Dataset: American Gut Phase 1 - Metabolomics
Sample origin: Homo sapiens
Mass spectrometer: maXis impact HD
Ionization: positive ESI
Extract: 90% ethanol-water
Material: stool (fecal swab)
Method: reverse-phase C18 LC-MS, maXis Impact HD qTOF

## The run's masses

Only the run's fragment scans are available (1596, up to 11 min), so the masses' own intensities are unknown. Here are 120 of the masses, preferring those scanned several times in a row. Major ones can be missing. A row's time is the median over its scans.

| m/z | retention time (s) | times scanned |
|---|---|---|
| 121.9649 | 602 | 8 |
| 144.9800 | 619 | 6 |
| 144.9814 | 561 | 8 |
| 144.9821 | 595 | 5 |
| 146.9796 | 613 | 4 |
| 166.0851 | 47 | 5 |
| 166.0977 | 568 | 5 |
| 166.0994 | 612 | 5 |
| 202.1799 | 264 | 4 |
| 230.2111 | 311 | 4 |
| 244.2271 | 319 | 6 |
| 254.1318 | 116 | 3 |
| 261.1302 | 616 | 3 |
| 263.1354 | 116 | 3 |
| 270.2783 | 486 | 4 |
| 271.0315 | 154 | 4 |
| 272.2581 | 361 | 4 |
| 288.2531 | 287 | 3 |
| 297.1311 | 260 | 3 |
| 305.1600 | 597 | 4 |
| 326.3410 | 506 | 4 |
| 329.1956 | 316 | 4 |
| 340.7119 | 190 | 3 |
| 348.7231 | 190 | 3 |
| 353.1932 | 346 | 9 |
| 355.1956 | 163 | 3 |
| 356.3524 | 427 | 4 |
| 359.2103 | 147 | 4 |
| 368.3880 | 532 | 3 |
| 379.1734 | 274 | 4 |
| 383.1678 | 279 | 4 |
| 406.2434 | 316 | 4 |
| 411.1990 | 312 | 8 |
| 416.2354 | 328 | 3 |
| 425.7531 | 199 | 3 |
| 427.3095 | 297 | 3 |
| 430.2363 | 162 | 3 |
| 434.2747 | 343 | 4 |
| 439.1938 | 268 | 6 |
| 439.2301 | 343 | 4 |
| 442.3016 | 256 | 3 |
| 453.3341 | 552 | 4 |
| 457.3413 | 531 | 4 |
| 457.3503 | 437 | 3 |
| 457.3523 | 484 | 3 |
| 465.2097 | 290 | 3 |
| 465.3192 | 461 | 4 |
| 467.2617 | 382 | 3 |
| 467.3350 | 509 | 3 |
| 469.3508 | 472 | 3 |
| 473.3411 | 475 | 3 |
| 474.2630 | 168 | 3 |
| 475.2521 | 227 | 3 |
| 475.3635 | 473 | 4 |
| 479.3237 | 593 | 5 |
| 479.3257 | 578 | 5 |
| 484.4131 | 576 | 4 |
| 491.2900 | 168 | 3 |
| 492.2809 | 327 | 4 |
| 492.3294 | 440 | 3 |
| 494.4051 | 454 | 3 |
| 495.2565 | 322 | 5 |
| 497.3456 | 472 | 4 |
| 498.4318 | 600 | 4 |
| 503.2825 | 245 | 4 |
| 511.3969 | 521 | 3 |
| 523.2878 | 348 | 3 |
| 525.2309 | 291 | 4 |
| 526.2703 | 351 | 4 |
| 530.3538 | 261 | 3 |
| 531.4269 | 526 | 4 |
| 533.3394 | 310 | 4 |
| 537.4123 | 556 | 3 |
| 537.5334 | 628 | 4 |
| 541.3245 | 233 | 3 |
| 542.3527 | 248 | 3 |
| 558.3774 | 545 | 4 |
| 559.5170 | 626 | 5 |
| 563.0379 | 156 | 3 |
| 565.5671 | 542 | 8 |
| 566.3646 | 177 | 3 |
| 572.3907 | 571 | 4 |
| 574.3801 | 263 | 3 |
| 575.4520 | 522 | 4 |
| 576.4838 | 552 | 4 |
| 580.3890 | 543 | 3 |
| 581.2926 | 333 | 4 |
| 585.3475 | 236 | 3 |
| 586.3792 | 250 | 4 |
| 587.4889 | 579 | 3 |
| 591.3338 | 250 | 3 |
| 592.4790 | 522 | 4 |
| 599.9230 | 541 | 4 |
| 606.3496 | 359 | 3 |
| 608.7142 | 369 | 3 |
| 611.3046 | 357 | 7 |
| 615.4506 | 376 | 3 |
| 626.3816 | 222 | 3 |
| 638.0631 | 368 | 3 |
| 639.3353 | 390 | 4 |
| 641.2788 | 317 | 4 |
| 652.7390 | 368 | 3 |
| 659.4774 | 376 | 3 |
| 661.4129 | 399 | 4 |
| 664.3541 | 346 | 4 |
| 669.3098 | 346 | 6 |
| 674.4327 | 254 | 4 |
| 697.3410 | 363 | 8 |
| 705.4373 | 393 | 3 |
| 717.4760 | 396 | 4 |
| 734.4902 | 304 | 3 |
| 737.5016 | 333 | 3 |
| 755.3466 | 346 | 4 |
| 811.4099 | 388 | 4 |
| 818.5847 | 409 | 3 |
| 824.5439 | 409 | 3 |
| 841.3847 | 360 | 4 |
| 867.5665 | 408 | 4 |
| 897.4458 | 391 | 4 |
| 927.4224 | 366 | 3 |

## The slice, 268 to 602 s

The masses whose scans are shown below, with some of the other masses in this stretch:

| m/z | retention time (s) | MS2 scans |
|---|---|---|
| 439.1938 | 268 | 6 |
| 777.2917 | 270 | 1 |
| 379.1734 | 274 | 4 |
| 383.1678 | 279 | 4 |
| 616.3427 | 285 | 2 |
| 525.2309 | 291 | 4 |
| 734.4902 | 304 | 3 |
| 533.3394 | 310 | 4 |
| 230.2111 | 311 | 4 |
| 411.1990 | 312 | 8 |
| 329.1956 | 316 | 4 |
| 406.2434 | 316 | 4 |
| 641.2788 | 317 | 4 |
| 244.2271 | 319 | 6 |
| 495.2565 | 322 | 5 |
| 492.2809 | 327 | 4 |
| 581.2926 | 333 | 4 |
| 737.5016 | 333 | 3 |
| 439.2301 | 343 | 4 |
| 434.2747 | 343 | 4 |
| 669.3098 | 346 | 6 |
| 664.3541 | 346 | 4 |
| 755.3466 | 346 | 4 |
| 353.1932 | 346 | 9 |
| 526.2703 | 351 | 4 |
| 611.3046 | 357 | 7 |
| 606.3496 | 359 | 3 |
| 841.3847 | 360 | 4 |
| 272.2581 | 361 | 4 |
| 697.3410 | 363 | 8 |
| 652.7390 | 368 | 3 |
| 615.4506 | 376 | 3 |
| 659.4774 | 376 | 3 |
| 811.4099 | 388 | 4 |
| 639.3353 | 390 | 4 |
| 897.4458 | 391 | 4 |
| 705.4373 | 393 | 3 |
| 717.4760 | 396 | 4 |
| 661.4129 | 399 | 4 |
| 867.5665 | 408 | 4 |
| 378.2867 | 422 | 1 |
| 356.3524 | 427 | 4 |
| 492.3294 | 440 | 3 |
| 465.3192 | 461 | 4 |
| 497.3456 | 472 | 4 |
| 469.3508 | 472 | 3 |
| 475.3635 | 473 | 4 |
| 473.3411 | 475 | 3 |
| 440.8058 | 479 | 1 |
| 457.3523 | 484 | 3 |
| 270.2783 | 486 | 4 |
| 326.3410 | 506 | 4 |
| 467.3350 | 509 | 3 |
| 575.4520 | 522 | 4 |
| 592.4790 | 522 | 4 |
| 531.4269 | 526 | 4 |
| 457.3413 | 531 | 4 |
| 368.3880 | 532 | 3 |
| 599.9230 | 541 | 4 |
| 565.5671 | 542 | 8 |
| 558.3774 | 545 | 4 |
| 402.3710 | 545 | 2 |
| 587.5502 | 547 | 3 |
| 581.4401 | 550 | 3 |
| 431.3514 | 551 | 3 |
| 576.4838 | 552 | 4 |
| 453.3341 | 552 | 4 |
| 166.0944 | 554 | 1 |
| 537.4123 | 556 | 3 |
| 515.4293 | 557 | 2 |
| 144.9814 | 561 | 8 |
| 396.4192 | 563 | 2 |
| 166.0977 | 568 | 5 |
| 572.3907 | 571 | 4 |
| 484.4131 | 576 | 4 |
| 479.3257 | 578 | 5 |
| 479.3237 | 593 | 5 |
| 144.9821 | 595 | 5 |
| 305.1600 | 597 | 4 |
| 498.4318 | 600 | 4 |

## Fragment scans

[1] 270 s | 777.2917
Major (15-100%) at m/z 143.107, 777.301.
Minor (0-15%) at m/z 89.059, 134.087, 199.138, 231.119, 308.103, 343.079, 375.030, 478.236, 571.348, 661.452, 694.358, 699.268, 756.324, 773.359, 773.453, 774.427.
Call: Small ions: 143.107 C8H15O2+, 89.059 C4H9O2+. Formula: undetermined. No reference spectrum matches.

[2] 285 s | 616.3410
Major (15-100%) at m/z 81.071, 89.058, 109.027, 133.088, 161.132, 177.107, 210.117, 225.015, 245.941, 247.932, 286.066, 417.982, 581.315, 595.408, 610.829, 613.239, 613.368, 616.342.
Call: Small ions: 161.132 C12H17+, 81.071 C6H9+. Formula: undetermined. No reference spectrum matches.

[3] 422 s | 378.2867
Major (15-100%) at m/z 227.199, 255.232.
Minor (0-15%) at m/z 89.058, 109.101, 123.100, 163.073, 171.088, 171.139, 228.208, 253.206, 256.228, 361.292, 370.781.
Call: Likely formula C19H36O6 ([M+NH4]+, ion C19H40NO6+). Estimated probability 0.89.
Ranked candidates for C19H36O6 [M+NH4]+:
- 3-[2-(2-dodecanoyloxyethoxy)ethoxy]propanoic acid, CCCCCCCCCCCC(=O)OCCOCCOCCC(=O)O, p=0.33
- 2-[2-(2-methoxy-2-oxoethoxy)ethoxy]ethyl dodecanoate, CCCCCCCCCCCC(=O)OCCOCCOCC(=O)OC, p=0.13
- not listed, p=0.54
Peak formulas, by exact mass:
- m/z 109.101 C8H13+
- m/z 227.199 C14H27O2+
- m/z 255.232 C16H31O2+

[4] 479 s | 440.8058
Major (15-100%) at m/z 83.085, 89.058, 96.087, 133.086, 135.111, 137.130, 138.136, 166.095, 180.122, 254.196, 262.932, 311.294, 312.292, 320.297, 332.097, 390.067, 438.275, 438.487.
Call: Small ions: 133.086 C6H13O3+, 83.085 C6H11+. Formula: undetermined. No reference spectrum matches.

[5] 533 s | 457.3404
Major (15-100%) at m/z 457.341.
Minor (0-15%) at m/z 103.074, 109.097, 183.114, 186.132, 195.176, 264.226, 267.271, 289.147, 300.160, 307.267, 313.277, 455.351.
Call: Tentative composition C28H45N2O3+. A better scan would help confirm this.

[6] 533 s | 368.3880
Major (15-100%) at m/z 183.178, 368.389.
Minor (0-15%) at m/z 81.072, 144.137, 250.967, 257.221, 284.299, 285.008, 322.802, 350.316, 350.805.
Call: Tentative composition C24H50NO+.

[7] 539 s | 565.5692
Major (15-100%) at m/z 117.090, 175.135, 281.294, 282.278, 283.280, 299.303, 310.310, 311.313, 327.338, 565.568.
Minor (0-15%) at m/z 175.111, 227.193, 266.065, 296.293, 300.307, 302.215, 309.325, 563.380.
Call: Tentative composition C36H73N2O2+. A better scan would help confirm this. Estimated probability 0.81.
Ranked candidates for C36H72N2O2 [M+H]+:
- N-[2-(hexadecanoylamino)ethyl]octadecanamide, CCCCCCCCCCCCCCCCCC(=O)NCCNC(=O)CCCCCCCCCCCCCCC, p=0.15
- N-[4-(hexadecanoylamino)butyl]hexadecanamide, CCCCCCCCCCCCCCCC(=O)NCCCCNC(=O)CCCCCCCCCCCCCCC, p=0.10
- not listed, p=0.75
Peak formulas, by exact mass:
- m/z 175.111 C12H15O+
- m/z 175.135 C12H17N+•
- m/z 281.294 C18H37N2+
- m/z 282.278 C18H36NO+
- m/z 296.293 C19H38NO+
- m/z 309.325 C20H41N2+
- m/z 310.310 C20H40NO+
- m/z 327.338 C20H43N2O+
- m/z 565.568 C36H73N2O2+ precursor

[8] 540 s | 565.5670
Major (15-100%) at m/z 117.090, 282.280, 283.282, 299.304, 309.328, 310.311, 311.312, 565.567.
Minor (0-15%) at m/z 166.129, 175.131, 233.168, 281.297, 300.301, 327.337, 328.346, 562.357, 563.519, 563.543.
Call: Likely N-[2-(hexadecanoylamino)ethyl]octadecanamide, CCCCCCCCCCCCCCCCCC(=O)NCCNC(=O)CCCCCCCCCCCCCCC or a close isomer (C36H72N2O2, [M+H]+). Estimated probability 0.74.
Peak formulas, by exact mass:
- m/z 117.090 C6H13O2+
- m/z 282.280 C18H36NO+
- m/z 299.304 C18H39N2O+
- m/z 309.328 C20H41N2+
- m/z 310.311 C20H40NO+
- m/z 327.337 C20H43N2O+
- m/z 565.567 C36H73N2O2+ precursor

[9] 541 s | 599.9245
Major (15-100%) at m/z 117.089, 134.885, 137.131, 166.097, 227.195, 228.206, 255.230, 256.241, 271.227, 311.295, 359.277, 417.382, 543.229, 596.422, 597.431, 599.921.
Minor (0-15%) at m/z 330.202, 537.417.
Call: Small ions: 166.097 C8H12N3O+. Formula: undetermined. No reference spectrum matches.

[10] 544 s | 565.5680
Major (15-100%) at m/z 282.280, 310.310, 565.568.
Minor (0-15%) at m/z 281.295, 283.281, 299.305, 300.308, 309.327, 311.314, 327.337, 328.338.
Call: Likely N-[2-(hexadecanoylamino)ethyl]octadecanamide, CCCCCCCCCCCCCCCCCC(=O)NCCNC(=O)CCCCCCCCCCCCCCC or a close isomer (C36H72N2O2, [M+H]+). Estimated probability 0.73.
Peak formulas, by exact mass:
- m/z 281.295 C18H37N2+
- m/z 282.280 C18H36NO+
- m/z 299.305 C18H39N2O+
- m/z 309.327 C20H41N2+
- m/z 310.310 C20H40NO+
- m/z 327.337 C20H43N2O+
- m/z 565.568 C36H73N2O2+ precursor

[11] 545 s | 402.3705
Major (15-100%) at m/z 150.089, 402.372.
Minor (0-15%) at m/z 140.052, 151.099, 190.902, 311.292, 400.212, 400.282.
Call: Tentative composition C27H48NO+. A better scan would help confirm this.

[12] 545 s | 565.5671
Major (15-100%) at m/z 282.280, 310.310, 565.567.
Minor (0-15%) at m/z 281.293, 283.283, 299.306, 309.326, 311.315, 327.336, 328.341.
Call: Likely N-[2-(hexadecanoylamino)ethyl]octadecanamide, CCCCCCCCCCCCCCCCCC(=O)NCCNC(=O)CCCCCCCCCCCCCCC or a close isomer (C36H72N2O2, [M+H]+). Estimated probability 0.73. Likely class: Fatty Acyls.
Peak formulas, by exact mass:
- m/z 281.293 C18H37N2+
- m/z 282.280 C18H36NO+
- m/z 299.306 C18H39N2O+
- m/z 309.326 C20H41N2+
- m/z 310.310 C20H40NO+
- m/z 327.336 C20H43N2O+
- m/z 565.567 C36H73N2O2+ precursor

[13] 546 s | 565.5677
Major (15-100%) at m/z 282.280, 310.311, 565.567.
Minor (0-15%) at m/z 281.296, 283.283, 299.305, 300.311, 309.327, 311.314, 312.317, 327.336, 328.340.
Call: Likely N-[2-(hexadecanoylamino)ethyl]octadecanamide, CCCCCCCCCCCCCCCCCC(=O)NCCNC(=O)CCCCCCCCCCCCCCC or a close isomer (C36H72N2O2, [M+H]+). Estimated probability 0.73.
Peak formulas, by exact mass:
- m/z 281.296 C18H37N2+
- m/z 282.280 C18H36NO+
- m/z 299.305 C18H39N2O+
- m/z 309.327 C20H41N2+
- m/z 310.311 C20H40NO+
- m/z 327.336 C20H43N2O+
- m/z 565.567 C36H73N2O2+ precursor

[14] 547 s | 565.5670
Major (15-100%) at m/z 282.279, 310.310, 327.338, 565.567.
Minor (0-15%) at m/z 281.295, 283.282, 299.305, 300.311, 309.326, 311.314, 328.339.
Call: Likely N-[2-(hexadecanoylamino)ethyl]octadecanamide, CCCCCCCCCCCCCCCCCC(=O)NCCNC(=O)CCCCCCCCCCCCCCC or a close isomer (C36H72N2O2, [M+H]+). Estimated probability 0.73.
Peak formulas, by exact mass:
- m/z 281.295 C18H37N2+
- m/z 282.279 C18H36NO+
- m/z 299.305 C18H39N2O+
- m/z 309.326 C20H41N2+
- m/z 310.310 C20H40NO+
- m/z 327.338 C20H43N2O+
- m/z 565.567 C36H73N2O2+ precursor

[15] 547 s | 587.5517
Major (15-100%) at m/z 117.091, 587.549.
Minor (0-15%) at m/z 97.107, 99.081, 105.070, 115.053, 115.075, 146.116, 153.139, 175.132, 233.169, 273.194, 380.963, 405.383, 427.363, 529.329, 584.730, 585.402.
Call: Elutes with scan 8, and the two masses fit one molecule, C36H72N2O2, as [M+H]+ there and [M+Na]+ here. The ion is then C36H72N2NaO2+.
Peak formulas, by exact mass:
- m/z 99.081 C6H11O+
- m/z 105.070 C8H9+
- m/z 115.075 C6H11O2+
- m/z 117.091 C6H13O2+
- m/z 153.139 C9H17N2+
- m/z 587.549 C36H72N2NaO2+ precursor

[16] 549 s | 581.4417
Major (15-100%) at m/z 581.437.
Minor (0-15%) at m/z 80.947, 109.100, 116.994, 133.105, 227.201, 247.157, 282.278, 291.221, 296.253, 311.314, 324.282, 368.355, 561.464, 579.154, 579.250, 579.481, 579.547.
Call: Tentative composition C32H62NaO7+. Another ion of the same compound would help confirm this.

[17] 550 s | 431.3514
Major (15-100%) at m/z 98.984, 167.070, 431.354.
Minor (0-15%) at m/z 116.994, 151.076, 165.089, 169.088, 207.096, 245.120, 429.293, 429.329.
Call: Tentative composition C28H47O3+. A better scan would help confirm this. Much of the strong signal is not assigned to this ion.

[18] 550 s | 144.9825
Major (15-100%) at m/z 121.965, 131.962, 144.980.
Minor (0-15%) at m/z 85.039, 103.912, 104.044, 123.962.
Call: Reads as inorganic or metal-containing ion. Estimated probability 0.80.

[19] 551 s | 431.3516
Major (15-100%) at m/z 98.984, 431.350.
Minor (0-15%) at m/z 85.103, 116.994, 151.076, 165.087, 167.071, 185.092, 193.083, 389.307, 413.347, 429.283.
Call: Tentative composition C28H47O3+. A better scan would help confirm this. Much of the strong signal is not assigned to this ion.

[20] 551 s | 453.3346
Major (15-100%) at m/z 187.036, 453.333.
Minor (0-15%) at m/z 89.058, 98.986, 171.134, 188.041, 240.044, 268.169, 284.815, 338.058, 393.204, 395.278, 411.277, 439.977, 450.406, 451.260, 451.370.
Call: Tentative composition C30H45O3+. A better scan would help confirm this.

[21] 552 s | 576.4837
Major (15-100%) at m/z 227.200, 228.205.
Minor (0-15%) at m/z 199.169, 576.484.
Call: Tentatively CCCCCCCCCCCC(=O)OCCOCCOCCOCCOC(=O)CCCCCCCCCCC or a related isomer (C32H62O7, [M+NH4]+). Estimated probability 0.66. Likely class: Glycerolipids.
Peak formulas, by exact mass:
- m/z 199.169 C12H23O2+
- m/z 227.200 C14H27O2+
- m/z 576.484 C32H66NO7+ precursor

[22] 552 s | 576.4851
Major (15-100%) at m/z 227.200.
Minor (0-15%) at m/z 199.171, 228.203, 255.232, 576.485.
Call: Tentative composition C32H66NO7+. Another ion of the same compound would help confirm this. Estimated probability 0.78.
Peak formulas, by exact mass:
- m/z 227.200 C14H27O2+
- m/z 255.232 C16H31O2+
- m/z 576.485 C32H66NO7+ precursor

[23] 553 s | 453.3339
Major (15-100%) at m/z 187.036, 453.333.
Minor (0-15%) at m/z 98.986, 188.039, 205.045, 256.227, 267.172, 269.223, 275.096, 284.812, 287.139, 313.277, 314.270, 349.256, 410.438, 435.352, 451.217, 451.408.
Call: Ion formula C30H45O3+; adduct and structure open. A better scan would help confirm this.

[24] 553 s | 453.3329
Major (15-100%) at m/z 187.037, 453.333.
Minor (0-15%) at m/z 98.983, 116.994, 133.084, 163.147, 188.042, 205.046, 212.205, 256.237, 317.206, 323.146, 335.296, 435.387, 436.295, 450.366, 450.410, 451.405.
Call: Tentative composition C30H45O3+. A better scan would help confirm this.

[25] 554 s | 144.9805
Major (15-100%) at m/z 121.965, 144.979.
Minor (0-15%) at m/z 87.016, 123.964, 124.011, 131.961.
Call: Reads as inorganic or metal-containing ion. Estimated probability 0.80.

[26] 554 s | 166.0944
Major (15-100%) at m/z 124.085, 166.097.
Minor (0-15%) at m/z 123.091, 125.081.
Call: Tentative composition C10H13O2+. What was isolated is the M+1 isotope of that ion.

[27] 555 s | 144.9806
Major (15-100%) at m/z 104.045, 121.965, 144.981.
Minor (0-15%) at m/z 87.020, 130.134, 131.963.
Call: Tentative composition C2H7ClO3P+. A better scan would help confirm this. Much of the strong signal is not assigned to this ion.

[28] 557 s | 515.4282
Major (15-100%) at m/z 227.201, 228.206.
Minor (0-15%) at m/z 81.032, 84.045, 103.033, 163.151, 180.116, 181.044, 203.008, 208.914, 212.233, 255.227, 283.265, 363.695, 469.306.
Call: Likely formula C30H58O6 ([M+H]+, ion C30H59O6+). A better scan would help confirm this. Estimated probability 0.92.
Ranked candidates for C30H58O6 [M+H]+:
- 2-[2-(2-dodecanoyloxyethoxy)ethoxy]ethyl dodecanoate, CCCCCCCCCCCC(=O)OCCOCCOCCOC(=O)CCCCCCCCCCC, p=0.41
- not listed, p=0.59
Peak formulas, by exact mass:
- m/z 227.201 C14H27O2+

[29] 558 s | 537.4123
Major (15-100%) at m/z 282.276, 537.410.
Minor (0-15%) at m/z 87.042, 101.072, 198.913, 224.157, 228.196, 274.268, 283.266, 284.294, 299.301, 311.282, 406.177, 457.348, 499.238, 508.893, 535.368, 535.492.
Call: Comes out with scan 28, and the two masses fit one molecule, C30H58O6, as [M+H]+ there and [M+Na]+ here. That would make the ion C30H58NaO6+.

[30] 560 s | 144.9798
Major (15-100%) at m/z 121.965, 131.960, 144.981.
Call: Reads as inorganic or metal-containing ion. Estimated probability 0.80.

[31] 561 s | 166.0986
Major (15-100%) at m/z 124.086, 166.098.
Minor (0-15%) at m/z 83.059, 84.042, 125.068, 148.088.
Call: Mass differences fit H2O to 148.088. Small ions: 124.086 C6H10N3+. Formula: undetermined. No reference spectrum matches.

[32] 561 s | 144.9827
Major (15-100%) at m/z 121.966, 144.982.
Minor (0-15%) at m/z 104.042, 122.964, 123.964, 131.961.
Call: Reads as inorganic or metal-containing ion. Estimated probability 0.80.

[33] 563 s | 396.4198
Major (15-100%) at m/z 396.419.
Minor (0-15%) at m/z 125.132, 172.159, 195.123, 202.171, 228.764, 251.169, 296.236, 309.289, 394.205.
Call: Tentative composition C26H54NO+. A better scan would help confirm this.

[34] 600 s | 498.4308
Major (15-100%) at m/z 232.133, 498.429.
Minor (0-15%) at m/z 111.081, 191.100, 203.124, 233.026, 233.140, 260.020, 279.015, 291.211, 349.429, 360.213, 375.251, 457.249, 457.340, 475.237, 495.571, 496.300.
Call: Tentative composition C33H56NO2+.

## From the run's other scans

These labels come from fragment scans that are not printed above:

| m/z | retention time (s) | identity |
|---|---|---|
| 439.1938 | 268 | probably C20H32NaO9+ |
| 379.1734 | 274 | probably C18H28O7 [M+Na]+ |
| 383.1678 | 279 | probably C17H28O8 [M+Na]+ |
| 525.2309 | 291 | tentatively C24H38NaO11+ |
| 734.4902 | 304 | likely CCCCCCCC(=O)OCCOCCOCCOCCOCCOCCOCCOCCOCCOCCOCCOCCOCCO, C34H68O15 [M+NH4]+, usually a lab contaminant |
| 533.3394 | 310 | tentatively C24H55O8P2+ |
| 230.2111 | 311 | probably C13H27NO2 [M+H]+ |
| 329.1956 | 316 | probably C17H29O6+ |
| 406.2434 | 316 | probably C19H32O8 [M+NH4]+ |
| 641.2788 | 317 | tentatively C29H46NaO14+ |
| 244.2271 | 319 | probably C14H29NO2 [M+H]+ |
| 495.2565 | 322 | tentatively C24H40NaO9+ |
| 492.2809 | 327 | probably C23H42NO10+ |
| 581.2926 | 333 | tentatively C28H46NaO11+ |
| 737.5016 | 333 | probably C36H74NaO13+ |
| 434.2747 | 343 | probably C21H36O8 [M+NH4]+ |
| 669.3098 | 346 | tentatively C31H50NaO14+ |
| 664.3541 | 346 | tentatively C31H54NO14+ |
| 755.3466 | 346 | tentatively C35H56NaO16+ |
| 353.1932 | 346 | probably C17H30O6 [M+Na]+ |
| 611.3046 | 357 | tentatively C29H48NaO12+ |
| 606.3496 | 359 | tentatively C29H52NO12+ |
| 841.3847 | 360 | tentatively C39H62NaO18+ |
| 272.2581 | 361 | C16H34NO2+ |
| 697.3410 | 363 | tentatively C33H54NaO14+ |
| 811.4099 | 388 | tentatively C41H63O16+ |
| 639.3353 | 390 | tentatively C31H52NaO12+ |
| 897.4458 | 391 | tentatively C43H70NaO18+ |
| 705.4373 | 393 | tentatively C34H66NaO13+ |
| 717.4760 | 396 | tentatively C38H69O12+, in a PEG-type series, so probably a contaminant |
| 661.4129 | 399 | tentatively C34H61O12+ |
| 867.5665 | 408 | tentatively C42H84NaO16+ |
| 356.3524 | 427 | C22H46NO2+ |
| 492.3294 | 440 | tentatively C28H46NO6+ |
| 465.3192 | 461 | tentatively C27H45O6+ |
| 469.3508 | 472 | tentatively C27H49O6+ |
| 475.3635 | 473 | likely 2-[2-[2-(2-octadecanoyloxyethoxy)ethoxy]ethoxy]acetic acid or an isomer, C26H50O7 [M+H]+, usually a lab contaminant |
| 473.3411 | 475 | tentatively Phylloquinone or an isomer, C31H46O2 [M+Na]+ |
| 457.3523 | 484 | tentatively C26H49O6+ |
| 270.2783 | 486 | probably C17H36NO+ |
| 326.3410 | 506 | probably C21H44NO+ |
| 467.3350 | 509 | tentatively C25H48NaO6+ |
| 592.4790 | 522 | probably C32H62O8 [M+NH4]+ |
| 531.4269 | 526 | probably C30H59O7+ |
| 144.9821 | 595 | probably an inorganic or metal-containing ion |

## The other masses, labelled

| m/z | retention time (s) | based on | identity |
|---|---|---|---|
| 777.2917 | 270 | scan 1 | unknown |
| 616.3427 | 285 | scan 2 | unknown |
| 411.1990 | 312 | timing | probably [M+Na]+ of the molecule that gives 406.2434 (C19H32O8) |
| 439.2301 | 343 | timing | probably [M+Na]+ of the molecule that gives 434.2747 (C21H36O8) |
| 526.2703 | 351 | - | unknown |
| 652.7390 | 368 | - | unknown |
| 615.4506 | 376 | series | probably a PEG-type polymer or detergent, one of a series 44.026 Da apart in neutral mass |
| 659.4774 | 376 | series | probably a PEG-type polymer or detergent, one of a series 44.026 Da apart in neutral mass |
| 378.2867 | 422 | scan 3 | probably C19H36O6 [M+NH4]+ |
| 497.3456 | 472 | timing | probably [M+Na]+ of the molecule that gives 475.3635 (C26H50O7), usually a lab contaminant |
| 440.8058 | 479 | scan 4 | unknown |
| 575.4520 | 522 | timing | probably [M+H]+ of the molecule that gives 592.4790 (C32H62O8) |
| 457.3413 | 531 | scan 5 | tentatively C28H45N2O3+ |
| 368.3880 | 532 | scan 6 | tentatively C24H50NO+ |
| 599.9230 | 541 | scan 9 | unknown |
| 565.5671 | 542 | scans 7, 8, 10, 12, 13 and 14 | likely N-[2-(hexadecanoylamino)ethyl]octadecanamide or an isomer, C36H72N2O2 [M+H]+, usually a lab contaminant |
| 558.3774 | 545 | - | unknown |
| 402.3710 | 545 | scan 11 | tentatively C27H48NO+ |
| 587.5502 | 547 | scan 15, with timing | probably [M+Na]+ of the molecule that gives 565.5671 (likely N-[2-(hexadecanoylamino)ethyl]octadecanamide or an isomer), usually a lab contaminant |
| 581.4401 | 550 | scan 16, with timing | probably [M+Na]+ of the molecule that gives 576.4838 (C32H62O7), usually a lab contaminant |
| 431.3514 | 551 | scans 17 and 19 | tentatively C28H47O3+ (the spectrum may be mixed) |
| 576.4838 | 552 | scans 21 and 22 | tentatively CCCCCCCCCCCC(=O)OCCOCCOCCOCCOC(=O)CCCCCCCCCCC or an isomer, C32H62O7 [M+NH4]+, usually a lab contaminant |
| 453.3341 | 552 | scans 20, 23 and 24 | tentatively C30H45O3+ |
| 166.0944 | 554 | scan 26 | perhaps an isotope peak of C10H13O2+ |
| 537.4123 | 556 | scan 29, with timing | probably [M+Na]+ of the molecule that gives 515.4293 (C30H58O6) |
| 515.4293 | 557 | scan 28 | probably C30H58O6 [M+H]+ |
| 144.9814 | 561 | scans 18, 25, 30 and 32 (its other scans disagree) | probably an inorganic or metal-containing ion |
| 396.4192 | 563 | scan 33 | tentatively C26H54NO+ |
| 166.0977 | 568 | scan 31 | unknown |
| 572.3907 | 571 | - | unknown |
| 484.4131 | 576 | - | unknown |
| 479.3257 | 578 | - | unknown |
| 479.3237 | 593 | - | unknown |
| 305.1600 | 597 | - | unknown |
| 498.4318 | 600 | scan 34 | tentatively C33H56NO2+ |

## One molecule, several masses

- At 316 s, 2 masses probably come from one molecule, C19H32O8: 406.2434 [M+NH4]+ and 411.1990 [M+Na]+.
- At 343 s, 2 masses probably come from one molecule, C21H36O8: 434.2747 [M+NH4]+ and 439.2301 [M+Na]+.
- At 473 s, 2 masses probably come from one molecule, likely 2-[2-[2-(2-octadecanoyloxyethoxy)ethoxy]ethoxy]acetic acid or an isomer (C26H50O7), usually a lab contaminant: 475.3635 [M+H]+ and 497.3456 [M+Na]+.
- At 522 s, 2 masses probably come from one molecule, C32H62O8: 592.4790 [M+NH4]+ and 575.4520 [M+H]+.
- At 542 s, 2 masses probably come from one molecule, likely N-[2-(hexadecanoylamino)ethyl]octadecanamide or an isomer (C36H72N2O2), usually a lab contaminant: 565.5671 [M+H]+ and 587.5502 [M+Na]+.
- At 552 s, 2 masses probably come from one molecule, tentatively CCCCCCCCCCCC(=O)OCCOCCOCCOCCOC(=O)CCCCCCCCCCC or an isomer (C32H62O7), usually a lab contaminant: 576.4838 [M+NH4]+ and 581.4401 [M+Na]+.
- At 557 s, 2 masses probably come from one molecule, C30H58O6: 515.4293 [M+H]+ and 537.4123 [M+Na]+.